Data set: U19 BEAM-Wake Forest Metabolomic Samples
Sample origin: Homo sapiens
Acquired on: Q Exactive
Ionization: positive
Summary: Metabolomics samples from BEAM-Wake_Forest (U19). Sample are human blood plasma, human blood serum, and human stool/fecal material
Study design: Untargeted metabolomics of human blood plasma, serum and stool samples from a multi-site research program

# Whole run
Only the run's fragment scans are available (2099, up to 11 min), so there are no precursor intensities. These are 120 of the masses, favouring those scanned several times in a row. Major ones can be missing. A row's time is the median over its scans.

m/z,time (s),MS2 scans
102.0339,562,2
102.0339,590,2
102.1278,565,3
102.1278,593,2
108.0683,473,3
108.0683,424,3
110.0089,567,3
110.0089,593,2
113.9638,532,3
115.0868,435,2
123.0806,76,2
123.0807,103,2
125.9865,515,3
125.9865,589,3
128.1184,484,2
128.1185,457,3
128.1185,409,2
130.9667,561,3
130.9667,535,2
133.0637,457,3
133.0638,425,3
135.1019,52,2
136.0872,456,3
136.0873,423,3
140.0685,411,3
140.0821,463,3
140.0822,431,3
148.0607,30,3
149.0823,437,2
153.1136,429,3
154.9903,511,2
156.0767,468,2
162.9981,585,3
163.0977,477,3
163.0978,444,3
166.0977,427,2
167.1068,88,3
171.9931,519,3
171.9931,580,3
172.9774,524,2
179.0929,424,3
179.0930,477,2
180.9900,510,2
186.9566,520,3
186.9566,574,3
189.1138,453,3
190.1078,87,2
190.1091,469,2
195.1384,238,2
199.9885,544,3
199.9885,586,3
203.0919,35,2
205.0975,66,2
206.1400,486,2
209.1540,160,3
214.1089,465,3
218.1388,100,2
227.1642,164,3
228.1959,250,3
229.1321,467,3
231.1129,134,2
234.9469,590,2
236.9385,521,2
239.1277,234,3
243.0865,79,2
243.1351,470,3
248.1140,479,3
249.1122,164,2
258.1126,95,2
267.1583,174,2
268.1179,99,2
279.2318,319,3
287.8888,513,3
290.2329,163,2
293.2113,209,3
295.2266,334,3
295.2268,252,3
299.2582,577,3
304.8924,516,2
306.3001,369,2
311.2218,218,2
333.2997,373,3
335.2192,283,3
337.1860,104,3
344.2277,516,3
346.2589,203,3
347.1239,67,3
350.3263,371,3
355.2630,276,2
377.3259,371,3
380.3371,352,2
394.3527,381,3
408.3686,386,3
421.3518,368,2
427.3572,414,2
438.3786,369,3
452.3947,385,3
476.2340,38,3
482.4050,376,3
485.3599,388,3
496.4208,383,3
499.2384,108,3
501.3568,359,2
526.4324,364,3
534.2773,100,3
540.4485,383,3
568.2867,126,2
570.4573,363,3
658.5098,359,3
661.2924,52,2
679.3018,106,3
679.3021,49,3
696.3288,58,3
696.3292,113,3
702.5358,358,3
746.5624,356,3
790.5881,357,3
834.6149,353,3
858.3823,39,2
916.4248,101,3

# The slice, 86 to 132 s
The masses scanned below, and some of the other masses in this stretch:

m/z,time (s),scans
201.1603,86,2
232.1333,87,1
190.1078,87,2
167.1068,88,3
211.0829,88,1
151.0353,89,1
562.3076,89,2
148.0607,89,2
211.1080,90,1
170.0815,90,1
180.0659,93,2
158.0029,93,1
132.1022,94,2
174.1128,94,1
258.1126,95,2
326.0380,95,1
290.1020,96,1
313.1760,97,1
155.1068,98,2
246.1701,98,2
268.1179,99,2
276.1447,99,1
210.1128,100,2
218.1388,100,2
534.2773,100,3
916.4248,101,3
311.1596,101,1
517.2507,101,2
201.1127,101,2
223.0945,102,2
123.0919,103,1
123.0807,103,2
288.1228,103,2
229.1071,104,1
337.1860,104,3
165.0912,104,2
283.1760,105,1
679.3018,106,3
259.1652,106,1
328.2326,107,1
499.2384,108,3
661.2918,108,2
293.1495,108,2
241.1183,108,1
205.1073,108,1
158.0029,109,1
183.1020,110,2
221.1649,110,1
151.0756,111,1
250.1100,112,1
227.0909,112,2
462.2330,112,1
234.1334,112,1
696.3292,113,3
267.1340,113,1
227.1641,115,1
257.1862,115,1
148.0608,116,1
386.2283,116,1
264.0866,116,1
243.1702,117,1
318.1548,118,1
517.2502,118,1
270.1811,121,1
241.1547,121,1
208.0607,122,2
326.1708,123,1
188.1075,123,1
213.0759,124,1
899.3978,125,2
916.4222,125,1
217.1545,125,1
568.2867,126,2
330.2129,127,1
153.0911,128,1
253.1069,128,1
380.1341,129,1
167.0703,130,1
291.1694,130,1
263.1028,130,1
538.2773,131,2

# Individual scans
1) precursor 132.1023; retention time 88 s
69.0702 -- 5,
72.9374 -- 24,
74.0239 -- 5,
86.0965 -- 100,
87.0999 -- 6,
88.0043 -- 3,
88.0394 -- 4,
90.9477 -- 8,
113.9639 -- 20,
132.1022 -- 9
Composition C6H14NO2+; not identified further. May be an in-source fragment.
Annotated peaks: 132.1022 C6H14NO2+ precursor; 86.0965 C5H12N+ (loss of CH2O2); 74.0239 C2H4NO2+ (loss of C4H10); 69.0702 C5H9+ (loss of CH5NO2)

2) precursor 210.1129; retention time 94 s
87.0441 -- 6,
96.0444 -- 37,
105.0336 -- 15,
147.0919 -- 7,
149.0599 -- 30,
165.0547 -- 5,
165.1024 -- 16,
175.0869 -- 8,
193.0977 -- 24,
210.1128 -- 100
Composition C11H16NO3+; not identified further.
Annotated peaks: 210.1128 C11H16NO3+ precursor; 165.0547 C9H9O3+ (loss of C2H7N); 149.0599 C9H9O2+ (loss of C2H7NO); 105.0336 C7H5O+; 96.0444 C5H6NO+; 87.0441 C4H7O2+

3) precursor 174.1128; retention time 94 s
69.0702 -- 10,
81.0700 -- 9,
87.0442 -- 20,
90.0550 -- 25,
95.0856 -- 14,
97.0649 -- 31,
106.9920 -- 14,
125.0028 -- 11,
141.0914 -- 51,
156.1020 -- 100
Composition C8H16NO3+; not identified further.
Annotated peaks: 156.1020 C8H14NO2+ (loss of H2O); 97.0649 C6H9O+ (loss of C2H7NO2); 95.0856 C7H11+ (loss of CH5NO3); 90.0550 C3H8NO2+ (loss of C5H8O); 87.0442 C4H7O2+ (loss of C4H9NO); 81.0700 C6H9+ (loss of C2H7NO3); 69.0702 C5H9+

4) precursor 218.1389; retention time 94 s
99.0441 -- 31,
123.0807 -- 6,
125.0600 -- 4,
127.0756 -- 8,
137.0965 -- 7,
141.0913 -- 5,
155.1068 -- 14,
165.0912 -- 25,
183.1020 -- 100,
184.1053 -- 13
Ion C10H20NO4+, likely [M+NH4]+ of C10H16O4; structure open.
Annotated peaks: 183.1020 C10H15O3+ (loss of H2O + NH3); 165.0912 C10H13O2+ (loss of 2 H2O + NH3); 155.1068 C9H15O2+ (loss of CH5NO2); 141.0913 C8H13O2+ (loss of C2H7NO2); 137.0965 C9H13O+; 127.0756 C7H11O2+ (loss of C3H9NO2); 125.0600 C7H9O2+; 123.0807 C8H11O+; 99.0441 C5H7O2+
Structure candidates for C10H16O4 [M+NH4]+, most likely first: 6,9-dioxo-decanoic acid, CC(=O)CCC(=O)CCCCC(=O)O, p=0.18; other, p=0.82

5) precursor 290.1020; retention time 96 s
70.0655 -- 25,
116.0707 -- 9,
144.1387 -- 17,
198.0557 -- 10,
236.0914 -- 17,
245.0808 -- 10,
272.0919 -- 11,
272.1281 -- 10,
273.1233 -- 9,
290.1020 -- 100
Best ion formula, uncertain: C15H16NO5+.
Annotated peaks: 290.1020 C15H16NO5+ precursor; 272.0919 C15H14NO4+ (loss of H2O); 245.0808 C14H13O4+ (loss of CH3NO); 236.0914 C12H14NO4+ (loss of C3H2O); 198.0557 C12H8NO2+ (loss of C3H8O3); 116.0707 C5H10NO2+; 70.0655 C4H8N+

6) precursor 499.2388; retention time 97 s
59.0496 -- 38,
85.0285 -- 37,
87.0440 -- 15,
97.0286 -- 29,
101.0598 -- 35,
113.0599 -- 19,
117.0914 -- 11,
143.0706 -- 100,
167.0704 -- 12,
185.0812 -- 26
Ion C21H39O13+, likely [M+H]+ of C21H38O13; structure open.
Annotated peaks: 185.0812 C9H13O4+; 167.0704 C9H11O3+; 143.0706 C7H11O3+; 117.0914 C6H13O2+; 113.0599 C6H9O2+; 101.0598 C5H9O2+; 97.0286 C5H5O2+; 87.0440 C4H7O2+; 85.0285 C4H5O2+; 59.0496 C3H7O+

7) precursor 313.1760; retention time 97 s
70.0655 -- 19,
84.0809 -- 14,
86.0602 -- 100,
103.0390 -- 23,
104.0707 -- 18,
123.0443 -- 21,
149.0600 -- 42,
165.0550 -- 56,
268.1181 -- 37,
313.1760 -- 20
Ion C15H25N2O5+, likely [M+NH4]+ of C15H21NO5; structure open.
Annotated peaks: 313.1760 C15H25N2O5+ precursor; 268.1181 C13H18NO5+ (loss of C2H7N); 165.0550 C9H9O3+; 149.0600 C9H9O2+; 123.0443 C7H7O2+; 104.0707 C4H10NO2+; 103.0390 C4H7O3+; 86.0602 C4H8NO+; 84.0809 C5H10N+; 70.0655 C4H8N+

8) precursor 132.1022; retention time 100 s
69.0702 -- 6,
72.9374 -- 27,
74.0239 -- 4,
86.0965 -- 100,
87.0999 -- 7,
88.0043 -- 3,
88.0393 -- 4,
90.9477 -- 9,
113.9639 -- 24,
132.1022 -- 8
Ion C6H14NO2+, likely [M+H]+ of C6H13NO2; structure open.
Annotated peaks: 132.1022 C6H14NO2+ precursor; 88.0393 C3H6NO2+ (loss of C3H8); 86.0965 C5H12N+ (loss of CH2O2); 74.0239 C2H4NO2+ (loss of C4H10); 69.0702 C5H9+ (loss of CH5NO2)
Structure candidates for C6H13NO2 [M+H]+, most likely first: Leucine, CC(C)CC(N)C(=O)O, p=0.22; Isoleucine, CCC(C)C(N)C(=O)O, p=0.12; Norleucine, CCCCC(N)C(=O)O, p=0.05; other, p=0.61

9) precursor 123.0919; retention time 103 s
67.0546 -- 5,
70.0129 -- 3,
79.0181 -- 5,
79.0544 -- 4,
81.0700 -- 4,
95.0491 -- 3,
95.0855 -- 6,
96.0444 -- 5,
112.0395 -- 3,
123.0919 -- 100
Best ion formula, uncertain: C7H11N2+. This spectrum alone may not be enough to confirm it.

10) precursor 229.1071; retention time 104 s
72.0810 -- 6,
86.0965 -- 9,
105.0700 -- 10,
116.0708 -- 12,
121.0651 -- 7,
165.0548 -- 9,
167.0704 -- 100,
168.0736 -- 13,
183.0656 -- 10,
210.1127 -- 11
Ion C11H17O5+, likely [M+H]+ of C11H16O5; structure open.
Annotated peaks: 183.0656 C9H11O4+ (loss of C2H6O); 167.0704 C9H11O3+ (loss of C2H6O2); 165.0548 C9H9O3+; 121.0651 C8H9O+; 105.0700 C8H9+

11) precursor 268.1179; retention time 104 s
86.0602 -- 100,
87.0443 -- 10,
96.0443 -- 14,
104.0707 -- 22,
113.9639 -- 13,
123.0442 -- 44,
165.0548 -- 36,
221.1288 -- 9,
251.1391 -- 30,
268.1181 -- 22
Composition C13H18NO5+; not identified further. Class: Carboxylic acids and derivatives.
Annotated peaks: 268.1181 C13H18NO5+ precursor; 165.0548 C9H9O3+; 123.0442 C7H7O2+; 104.0707 C4H10NO2+; 96.0443 C5H6NO+; 87.0443 C4H7O2+; 86.0602 C4H8NO+

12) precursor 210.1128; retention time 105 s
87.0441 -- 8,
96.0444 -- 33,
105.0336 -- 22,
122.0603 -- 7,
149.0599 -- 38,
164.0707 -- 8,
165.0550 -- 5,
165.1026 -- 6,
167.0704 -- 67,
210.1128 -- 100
Composition C11H16NO3+; not identified further.
Annotated peaks: 210.1128 C11H16NO3+ precursor; 167.0704 C9H11O3+ (loss of C2H5N); 165.0550 C9H9O3+ (loss of C2H7N); 164.0707 C9H10NO2+ (loss of C2H6O); 149.0599 C9H9O2+ (loss of C2H7NO); 122.0603 C7H8NO+ (loss of C4H8O2); 105.0336 C7H5O+; 96.0444 C5H6NO+; 87.0441 C4H7O2+

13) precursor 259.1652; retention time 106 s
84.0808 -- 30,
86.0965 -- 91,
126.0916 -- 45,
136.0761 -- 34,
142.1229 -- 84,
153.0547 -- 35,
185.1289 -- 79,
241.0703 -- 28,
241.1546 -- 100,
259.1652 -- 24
Ion C12H23N2O4+, likely [M+H]+ of C12H22N2O4; structure open. Class: Carboxylic acids and derivatives.
Annotated peaks: 259.1652 C12H23N2O4+ precursor; 241.1546 C12H21N2O3+ (loss of H2O); 185.1289 C9H17N2O2+ (loss of C3H6O2); 142.1229 C8H16NO+; 136.0761 C8H10NO+; 126.0916 C7H12NO+; 86.0965 C5H12N+; 84.0808 C5H10N+
Structure candidates for C12H22N2O4 [M+H]+, most likely first: CCC(=O)NCCCCCNC(=O)CCC(=O)O (in silico), p=0.17; other, p=0.83

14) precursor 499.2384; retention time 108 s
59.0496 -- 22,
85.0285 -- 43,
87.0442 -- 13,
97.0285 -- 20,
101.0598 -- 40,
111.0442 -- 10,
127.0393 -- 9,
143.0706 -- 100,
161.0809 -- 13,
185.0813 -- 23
Composition C21H39O13+; not identified further.
Annotated peaks: 185.0813 C9H13O4+; 161.0809 C7H13O4+; 143.0706 C7H11O3+; 127.0393 C6H7O3+; 111.0442 C6H7O2+; 101.0598 C5H9O2+; 97.0285 C5H5O2+; 87.0442 C4H7O2+; 85.0285 C4H5O2+; 59.0496 C3H7O+

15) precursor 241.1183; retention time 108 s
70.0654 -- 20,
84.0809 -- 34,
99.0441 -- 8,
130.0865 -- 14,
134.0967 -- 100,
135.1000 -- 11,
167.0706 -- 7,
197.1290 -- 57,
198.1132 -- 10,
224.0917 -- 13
Ion C11H17N2O4+, likely [M+H]+ of C11H16N2O4; structure open.
Annotated peaks: 224.0917 C11H14NO4+ (loss of NH3); 198.1132 C10H16NO3+ (loss of HNCO); 197.1290 C10H17N2O2+ (loss of CO2); 167.0706 C9H11O3+ (loss of C2H6N2O); 134.0967 C9H12N+; 130.0865 C6H12NO2+; 99.0441 C5H7O2+; 84.0809 C5H10N+; 70.0654 C4H8N+
Structure candidates for C11H16N2O4 [M+H]+, most likely first: NC(CCCCn1cccc1C(=O)O)C(=O)O (in silico), p=0.12; other, p=0.88

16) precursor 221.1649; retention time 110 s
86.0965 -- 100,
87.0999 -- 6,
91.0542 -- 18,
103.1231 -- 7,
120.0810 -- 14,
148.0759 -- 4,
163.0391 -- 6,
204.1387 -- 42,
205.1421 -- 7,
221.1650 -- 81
Ion C13H21N2O+, likely [M+H]+ of C13H20N2O; structure open.
Annotated peaks: 221.1650 C13H21N2O+ precursor; 204.1387 C13H18NO+ (loss of NH3); 120.0810 C8H10N+; 103.1231 C5H15N2+; 91.0542 C7H7+; 86.0965 C5H12N+
Structure candidates for C13H20N2O [M+H]+, most likely first: N-(5-aminopentyl)-2-phenylacetamide, NCCCCCNC(=O)Cc1ccccc1 (in silico), p=0.23; other, p=0.77

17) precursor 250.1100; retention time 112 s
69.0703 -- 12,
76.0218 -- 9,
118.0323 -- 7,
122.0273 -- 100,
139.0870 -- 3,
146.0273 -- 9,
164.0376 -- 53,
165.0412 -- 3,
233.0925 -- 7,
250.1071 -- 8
Ion C10H20NO4S+, likely [M+H]+ of C10H19NO4S; structure open.
Annotated peaks: 164.0376 C5H10NO3S+ (loss of C5H10O); 146.0273 C5H8NO2S+; 122.0273 C3H8NO2S+; 118.0323 C4H8NOS+; 76.0218 C2H6NS+; 69.0703 C5H9+
Structure candidates for C10H19NO4S [M+H]+, most likely first: N-acetylfelinine*, CC(=O)NC(CSC(C)(C)CCO)C(=O)O, p=0.17; CC(=O)NC(CSCCC(C)(C)O)C(=O)O, p=0.04; other, p=0.79

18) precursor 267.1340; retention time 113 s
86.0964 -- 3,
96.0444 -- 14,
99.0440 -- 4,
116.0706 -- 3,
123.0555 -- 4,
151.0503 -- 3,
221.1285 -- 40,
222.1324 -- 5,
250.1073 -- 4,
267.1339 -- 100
Ion C13H19N2O4+, likely [M+H]+ of C13H18N2O4; structure open.
Annotated peaks: 267.1339 C13H19N2O4+ precursor; 250.1073 C13H16NO4+ (loss of NH3); 221.1285 C12H17N2O2+ (loss of CH2O2); 151.0503 C7H7N2O2+; 123.0555 C6H7N2O+; 116.0706 C5H10NO2+; 99.0440 C5H7O2+; 96.0444 C5H6NO+; 86.0964 C5H12N+

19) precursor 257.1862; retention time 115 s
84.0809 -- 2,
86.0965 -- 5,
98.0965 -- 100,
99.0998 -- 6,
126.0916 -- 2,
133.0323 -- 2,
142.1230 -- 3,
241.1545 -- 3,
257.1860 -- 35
Ion C13H25N2O3+, likely [M+H]+ of C13H24N2O3; structure open.
Annotated peaks: 257.1860 C13H25N2O3+ precursor; 98.0965 C6H12N+; 86.0965 C5H12N+

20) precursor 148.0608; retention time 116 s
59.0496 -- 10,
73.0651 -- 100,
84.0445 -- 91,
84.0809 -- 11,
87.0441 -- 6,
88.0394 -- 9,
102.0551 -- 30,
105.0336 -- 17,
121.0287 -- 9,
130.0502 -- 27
Best ion formula, uncertain: C5H10NO4+. Another ion of the same compound would help confirm this.
Annotated peaks: 130.0502 C5H8NO3+ (loss of H2O); 102.0551 C4H8NO2+ (loss of CH2O2); 88.0394 C3H6NO2+ (loss of C2H4O2); 87.0441 C4H7O2+ (loss of CH3NO2); 84.0445 C4H6NO+ (loss of CH2O2 + H2O); 73.0651 C4H9O+ (loss of CHNO3); 59.0496 C3H7O+ (loss of C2H3NO3)

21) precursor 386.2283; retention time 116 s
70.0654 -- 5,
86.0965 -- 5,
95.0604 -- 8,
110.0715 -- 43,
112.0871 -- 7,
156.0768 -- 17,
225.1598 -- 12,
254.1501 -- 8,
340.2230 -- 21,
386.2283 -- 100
Best ion formula, uncertain: C18H32N3O6+. Class: Carboxylic acids and derivatives.
Annotated peaks: 386.2283 C18H32N3O6+ precursor; 340.2230 C17H30N3O4+ (loss of CH2O2); 254.1501 C12H20N3O3+; 225.1598 C12H21N2O2+; 156.0768 C6H10N3O2+; 112.0871 C5H10N3+; 110.0715 C5H8N3+; 95.0604 C5H7N2+; 86.0965 C5H12N+; 70.0654 C4H8N+

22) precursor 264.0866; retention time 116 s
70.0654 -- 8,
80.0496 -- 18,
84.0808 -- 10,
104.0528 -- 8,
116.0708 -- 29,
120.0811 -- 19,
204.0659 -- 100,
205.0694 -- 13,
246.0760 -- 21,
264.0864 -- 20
Ion C13H14NO5+, likely [M+H]+ of C13H13NO5; structure open.
Annotated peaks: 264.0864 C13H14NO5+ precursor; 246.0760 C13H12NO4+ (loss of H2O); 204.0659 C11H10NO3+ (loss of C2H4O2); 120.0811 C8H10N+; 116.0708 C5H10NO2+; 84.0808 C5H10N+; 80.0496 C5H6N+; 70.0654 C4H8N+

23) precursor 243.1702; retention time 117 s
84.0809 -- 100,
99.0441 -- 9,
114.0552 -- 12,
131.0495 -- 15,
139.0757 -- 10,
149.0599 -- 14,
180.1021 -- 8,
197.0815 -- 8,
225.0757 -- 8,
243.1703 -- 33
Best ion formula, uncertain: C12H23N2O3+.
Annotated peaks: 243.1703 C12H23N2O3+ precursor; 180.1021 C10H14NO2+; 139.0757 C8H11O2+; 131.0495 C9H7O+; 114.0552 C5H8NO2+; 99.0441 C5H7O2+; 84.0809 C5H10N+

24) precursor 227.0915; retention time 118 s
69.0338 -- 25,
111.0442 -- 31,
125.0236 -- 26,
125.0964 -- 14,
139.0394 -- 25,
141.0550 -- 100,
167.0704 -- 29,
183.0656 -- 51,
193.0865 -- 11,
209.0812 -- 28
Ion C11H15O5+, likely [M+H]+ of C11H14O5; structure open.
Annotated peaks: 209.0812 C11H13O4+ (loss of H2O); 183.0656 C9H11O4+ (loss of C2H4O); 167.0704 C9H11O3+ (loss of C2H4O2); 141.0550 C7H9O3+ (loss of C4H6O2); 139.0394 C7H7O3+ (loss of C4H8O2); 125.0964 C8H13O+; 125.0236 C6H5O3+; 111.0442 C6H7O2+; 69.0338 C4H5O+
Structure candidates for C11H14O5 [M+H]+, most likely first: Cc1c(O)cc(CC(=O)CC(C)O)oc1=O (in silico), p=0.19; 1-(3-acetyl-5-methoxyfuran-2-yl)-3-hydroxybutan-1-one, COc1cc(C(C)=O)c(C(=O)CC(C)O)o1, p=0.11; other, p=0.70

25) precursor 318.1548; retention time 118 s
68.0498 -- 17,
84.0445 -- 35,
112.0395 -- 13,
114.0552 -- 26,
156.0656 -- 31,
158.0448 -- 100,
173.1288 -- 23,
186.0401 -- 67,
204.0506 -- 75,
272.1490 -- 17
Ion C14H24NO7+, likely [M+H]+ of C14H23NO7; structure open. Class: Carboxylic acids and derivatives.
Annotated peaks: 272.1490 C13H22NO5+ (loss of CH2O2); 204.0506 C7H10NO6+; 186.0401 C7H8NO5+; 158.0448 C6H8NO4+; 156.0656 C7H10NO3+; 114.0552 C5H8NO2+; 112.0395 C5H6NO2+; 84.0445 C4H6NO+; 68.0498 C4H6N+

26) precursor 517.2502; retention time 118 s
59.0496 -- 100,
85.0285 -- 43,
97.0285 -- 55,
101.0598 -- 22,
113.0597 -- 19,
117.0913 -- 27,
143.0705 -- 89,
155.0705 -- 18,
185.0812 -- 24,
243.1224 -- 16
Best ion formula, uncertain: C21H41O14+. Another ion of the same compound would help confirm this.
Annotated peaks: 243.1224 C12H19O5+; 185.0812 C9H13O4+; 155.0705 C8H11O3+; 143.0705 C7H11O3+; 117.0913 C6H13O2+; 113.0597 C6H9O2+; 101.0598 C5H9O2+; 97.0285 C5H5O2+; 85.0285 C4H5O2+; 59.0496 C3H7O+

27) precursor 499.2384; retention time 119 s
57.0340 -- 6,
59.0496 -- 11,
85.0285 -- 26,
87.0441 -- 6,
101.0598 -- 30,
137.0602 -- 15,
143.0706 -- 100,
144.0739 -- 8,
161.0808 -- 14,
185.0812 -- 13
Composition C21H39O13+; not identified further.
Annotated peaks: 185.0812 C9H13O4+; 161.0808 C7H13O4+; 143.0706 C7H11O3+; 137.0602 C8H9O2+; 101.0598 C5H9O2+; 87.0441 C4H7O2+; 85.0285 C4H5O2+; 59.0496 C3H7O+; 57.0340 C3H5O+

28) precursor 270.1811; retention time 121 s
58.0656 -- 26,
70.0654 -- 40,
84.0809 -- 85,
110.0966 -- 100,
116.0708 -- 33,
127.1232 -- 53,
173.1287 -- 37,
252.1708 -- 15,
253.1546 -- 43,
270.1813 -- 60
Ion C13H24N3O3+, likely [M+H]+ of C13H23N3O3; structure open.
Annotated peaks: 270.1813 C13H24N3O3+ precursor; 253.1546 C13H21N2O3+ (loss of NH3); 252.1708 C13H22N3O2+ (loss of H2O); 173.1287 C8H17N2O2+ (loss of C5H7NO); 127.1232 C7H15N2+; 116.0708 C5H10NO2+; 110.0966 C7H12N+; 84.0809 C5H10N+; 70.0654 C4H8N+; 58.0656 C3H8N+

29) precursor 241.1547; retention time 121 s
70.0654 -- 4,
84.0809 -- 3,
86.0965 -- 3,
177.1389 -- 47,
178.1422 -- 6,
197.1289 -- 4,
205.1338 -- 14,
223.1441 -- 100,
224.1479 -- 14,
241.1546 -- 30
Composition C12H21N2O3+; not identified further.
Annotated peaks: 241.1546 C12H21N2O3+ precursor; 223.1441 C12H19N2O2+ (loss of H2O); 205.1338 C12H17N2O+ (loss of 2 H2O); 197.1289 C10H17N2O2+ (loss of C2H4O); 177.1389 C11H17N2+ (loss of CH2O2 + H2O)

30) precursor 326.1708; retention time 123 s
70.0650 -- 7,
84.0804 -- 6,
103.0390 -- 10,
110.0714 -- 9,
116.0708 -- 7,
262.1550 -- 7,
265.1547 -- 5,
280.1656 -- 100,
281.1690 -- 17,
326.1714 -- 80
Ion C15H24N3O5+, likely [M+H]+ of C15H23N3O5; structure open.
Annotated peaks: 326.1714 C15H24N3O5+ precursor; 280.1656 C14H22N3O3+ (loss of CH2O2); 265.1547 C14H21N2O3+ (loss of CH3NO2); 262.1550 C14H20N3O2+ (loss of CH2O2 + H2O); 116.0708 C5H10NO2+; 110.0714 C5H8N3+; 103.0390 C4H7O3+; 84.0804 C5H10N+; 70.0650 C4H8N+

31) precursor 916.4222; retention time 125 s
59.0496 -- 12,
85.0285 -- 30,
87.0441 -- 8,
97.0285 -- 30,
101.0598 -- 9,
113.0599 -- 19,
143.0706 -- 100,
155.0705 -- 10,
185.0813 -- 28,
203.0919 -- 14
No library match. Formula: undetermined. By mass alone: 155.0705 C8H11O3+, 143.0706 C7H11O3+, 113.0599 C6H9O2+, 101.0598 C5H9O2+, 97.0285 C5H5O2+, 87.0441 C4H7O2+, 85.0285 C4H5O2+, 59.0496 C3H7O+.

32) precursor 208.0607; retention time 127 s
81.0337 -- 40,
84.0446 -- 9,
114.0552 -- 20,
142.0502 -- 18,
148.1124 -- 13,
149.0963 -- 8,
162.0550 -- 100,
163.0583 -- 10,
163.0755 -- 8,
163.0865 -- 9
Ion C10H10NO4+, likely [M+H]+ of C10H9NO4; structure open.
Annotated peaks: 162.0550 C9H8NO2+ (loss of CH2O2); 142.0502 C6H8NO3+ (loss of C4H2O); 84.0446 C4H6NO+; 81.0337 C5H5O+

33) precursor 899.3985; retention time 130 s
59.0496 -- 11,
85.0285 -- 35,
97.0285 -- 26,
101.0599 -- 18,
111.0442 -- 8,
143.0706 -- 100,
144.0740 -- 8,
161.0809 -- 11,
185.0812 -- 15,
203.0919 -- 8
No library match. Formula: undetermined. By mass alone: 143.0706 C7H11O3+, 111.0442 C6H7O2+, 101.0599 C5H9O2+, 97.0285 C5H5O2+, 85.0285 C4H5O2+, 59.0496 C3H7O+.

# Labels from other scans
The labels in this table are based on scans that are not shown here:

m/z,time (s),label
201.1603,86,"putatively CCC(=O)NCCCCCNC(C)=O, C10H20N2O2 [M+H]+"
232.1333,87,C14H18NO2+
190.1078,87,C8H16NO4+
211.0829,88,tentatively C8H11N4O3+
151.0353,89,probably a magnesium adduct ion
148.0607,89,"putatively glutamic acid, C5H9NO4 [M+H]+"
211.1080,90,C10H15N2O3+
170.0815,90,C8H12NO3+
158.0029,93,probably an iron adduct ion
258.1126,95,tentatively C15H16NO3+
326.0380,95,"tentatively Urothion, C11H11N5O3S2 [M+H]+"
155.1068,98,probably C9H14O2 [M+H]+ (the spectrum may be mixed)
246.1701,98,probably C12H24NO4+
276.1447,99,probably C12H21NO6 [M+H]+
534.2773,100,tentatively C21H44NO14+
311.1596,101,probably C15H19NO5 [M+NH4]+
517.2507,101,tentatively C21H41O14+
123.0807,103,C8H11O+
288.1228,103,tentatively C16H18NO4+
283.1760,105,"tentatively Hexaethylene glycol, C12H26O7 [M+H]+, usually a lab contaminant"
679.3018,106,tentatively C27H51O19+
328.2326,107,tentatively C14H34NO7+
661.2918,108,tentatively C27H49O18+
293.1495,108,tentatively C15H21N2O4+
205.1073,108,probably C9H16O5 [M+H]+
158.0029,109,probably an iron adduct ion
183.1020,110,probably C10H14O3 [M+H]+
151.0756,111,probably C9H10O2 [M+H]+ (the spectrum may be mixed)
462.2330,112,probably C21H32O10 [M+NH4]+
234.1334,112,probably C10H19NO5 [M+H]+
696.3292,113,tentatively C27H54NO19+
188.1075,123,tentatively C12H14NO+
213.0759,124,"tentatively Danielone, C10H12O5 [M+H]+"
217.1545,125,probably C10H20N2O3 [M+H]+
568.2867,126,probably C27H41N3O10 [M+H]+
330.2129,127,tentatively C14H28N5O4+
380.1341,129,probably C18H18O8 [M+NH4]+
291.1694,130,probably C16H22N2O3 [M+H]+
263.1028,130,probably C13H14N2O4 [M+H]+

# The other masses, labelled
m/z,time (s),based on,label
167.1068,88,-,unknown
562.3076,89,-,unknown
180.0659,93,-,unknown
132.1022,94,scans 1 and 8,probably C6H13NO2 [M+H]+
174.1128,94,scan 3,C8H16NO3+
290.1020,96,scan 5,tentatively C15H16NO5+
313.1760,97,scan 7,probably C15H21NO5 [M+NH4]+
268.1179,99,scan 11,C13H18NO5+
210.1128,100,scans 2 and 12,C11H16NO3+
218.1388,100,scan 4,probably C10H16O4 [M+NH4]+
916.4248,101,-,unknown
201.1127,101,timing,probably [M+H]+ of the molecule that gives 218.1388 (C10H16O4)
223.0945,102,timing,probably [M+Na]+ of the molecule that gives 218.1388 (C10H16O4)
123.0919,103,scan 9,tentatively C7H11N2+
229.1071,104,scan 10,probably C11H16O5 [M+H]+
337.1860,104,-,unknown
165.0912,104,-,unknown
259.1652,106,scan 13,probably C12H22N2O4 [M+H]+
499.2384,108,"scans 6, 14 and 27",probably C21H38O13 [M+H]+
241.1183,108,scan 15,probably C11H16N2O4 [M+H]+
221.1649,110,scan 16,probably C13H20N2O [M+H]+
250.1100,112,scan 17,probably C10H19NO4S [M+H]+
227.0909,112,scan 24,probably C11H14O5 [M+H]+
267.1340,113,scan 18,probably C13H18N2O4 [M+H]+
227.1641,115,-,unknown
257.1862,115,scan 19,probably C13H24N2O3 [M+H]+
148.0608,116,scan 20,tentatively C5H10NO4+
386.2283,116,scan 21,tentatively C18H32N3O6+
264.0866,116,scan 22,probably C13H13NO5 [M+H]+
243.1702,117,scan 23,tentatively C12H23N2O3+
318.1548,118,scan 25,probably C14H23NO7 [M+H]+
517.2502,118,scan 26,tentatively C21H41O14+
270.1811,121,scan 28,probably C13H23N3O3 [M+H]+
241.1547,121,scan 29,C12H21N2O3+
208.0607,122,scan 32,probably C10H9NO4 [M+H]+
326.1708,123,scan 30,probably C15H23N3O5 [M+H]+
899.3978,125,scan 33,unknown
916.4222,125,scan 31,unknown
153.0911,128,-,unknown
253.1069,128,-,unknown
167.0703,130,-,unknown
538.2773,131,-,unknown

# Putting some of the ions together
- At 100 s, 3 masses probably come from one molecule, C10H16O4: 218.1388 [M+NH4]+, 201.1127 [M+H]+ and 223.0945 [M+Na]+.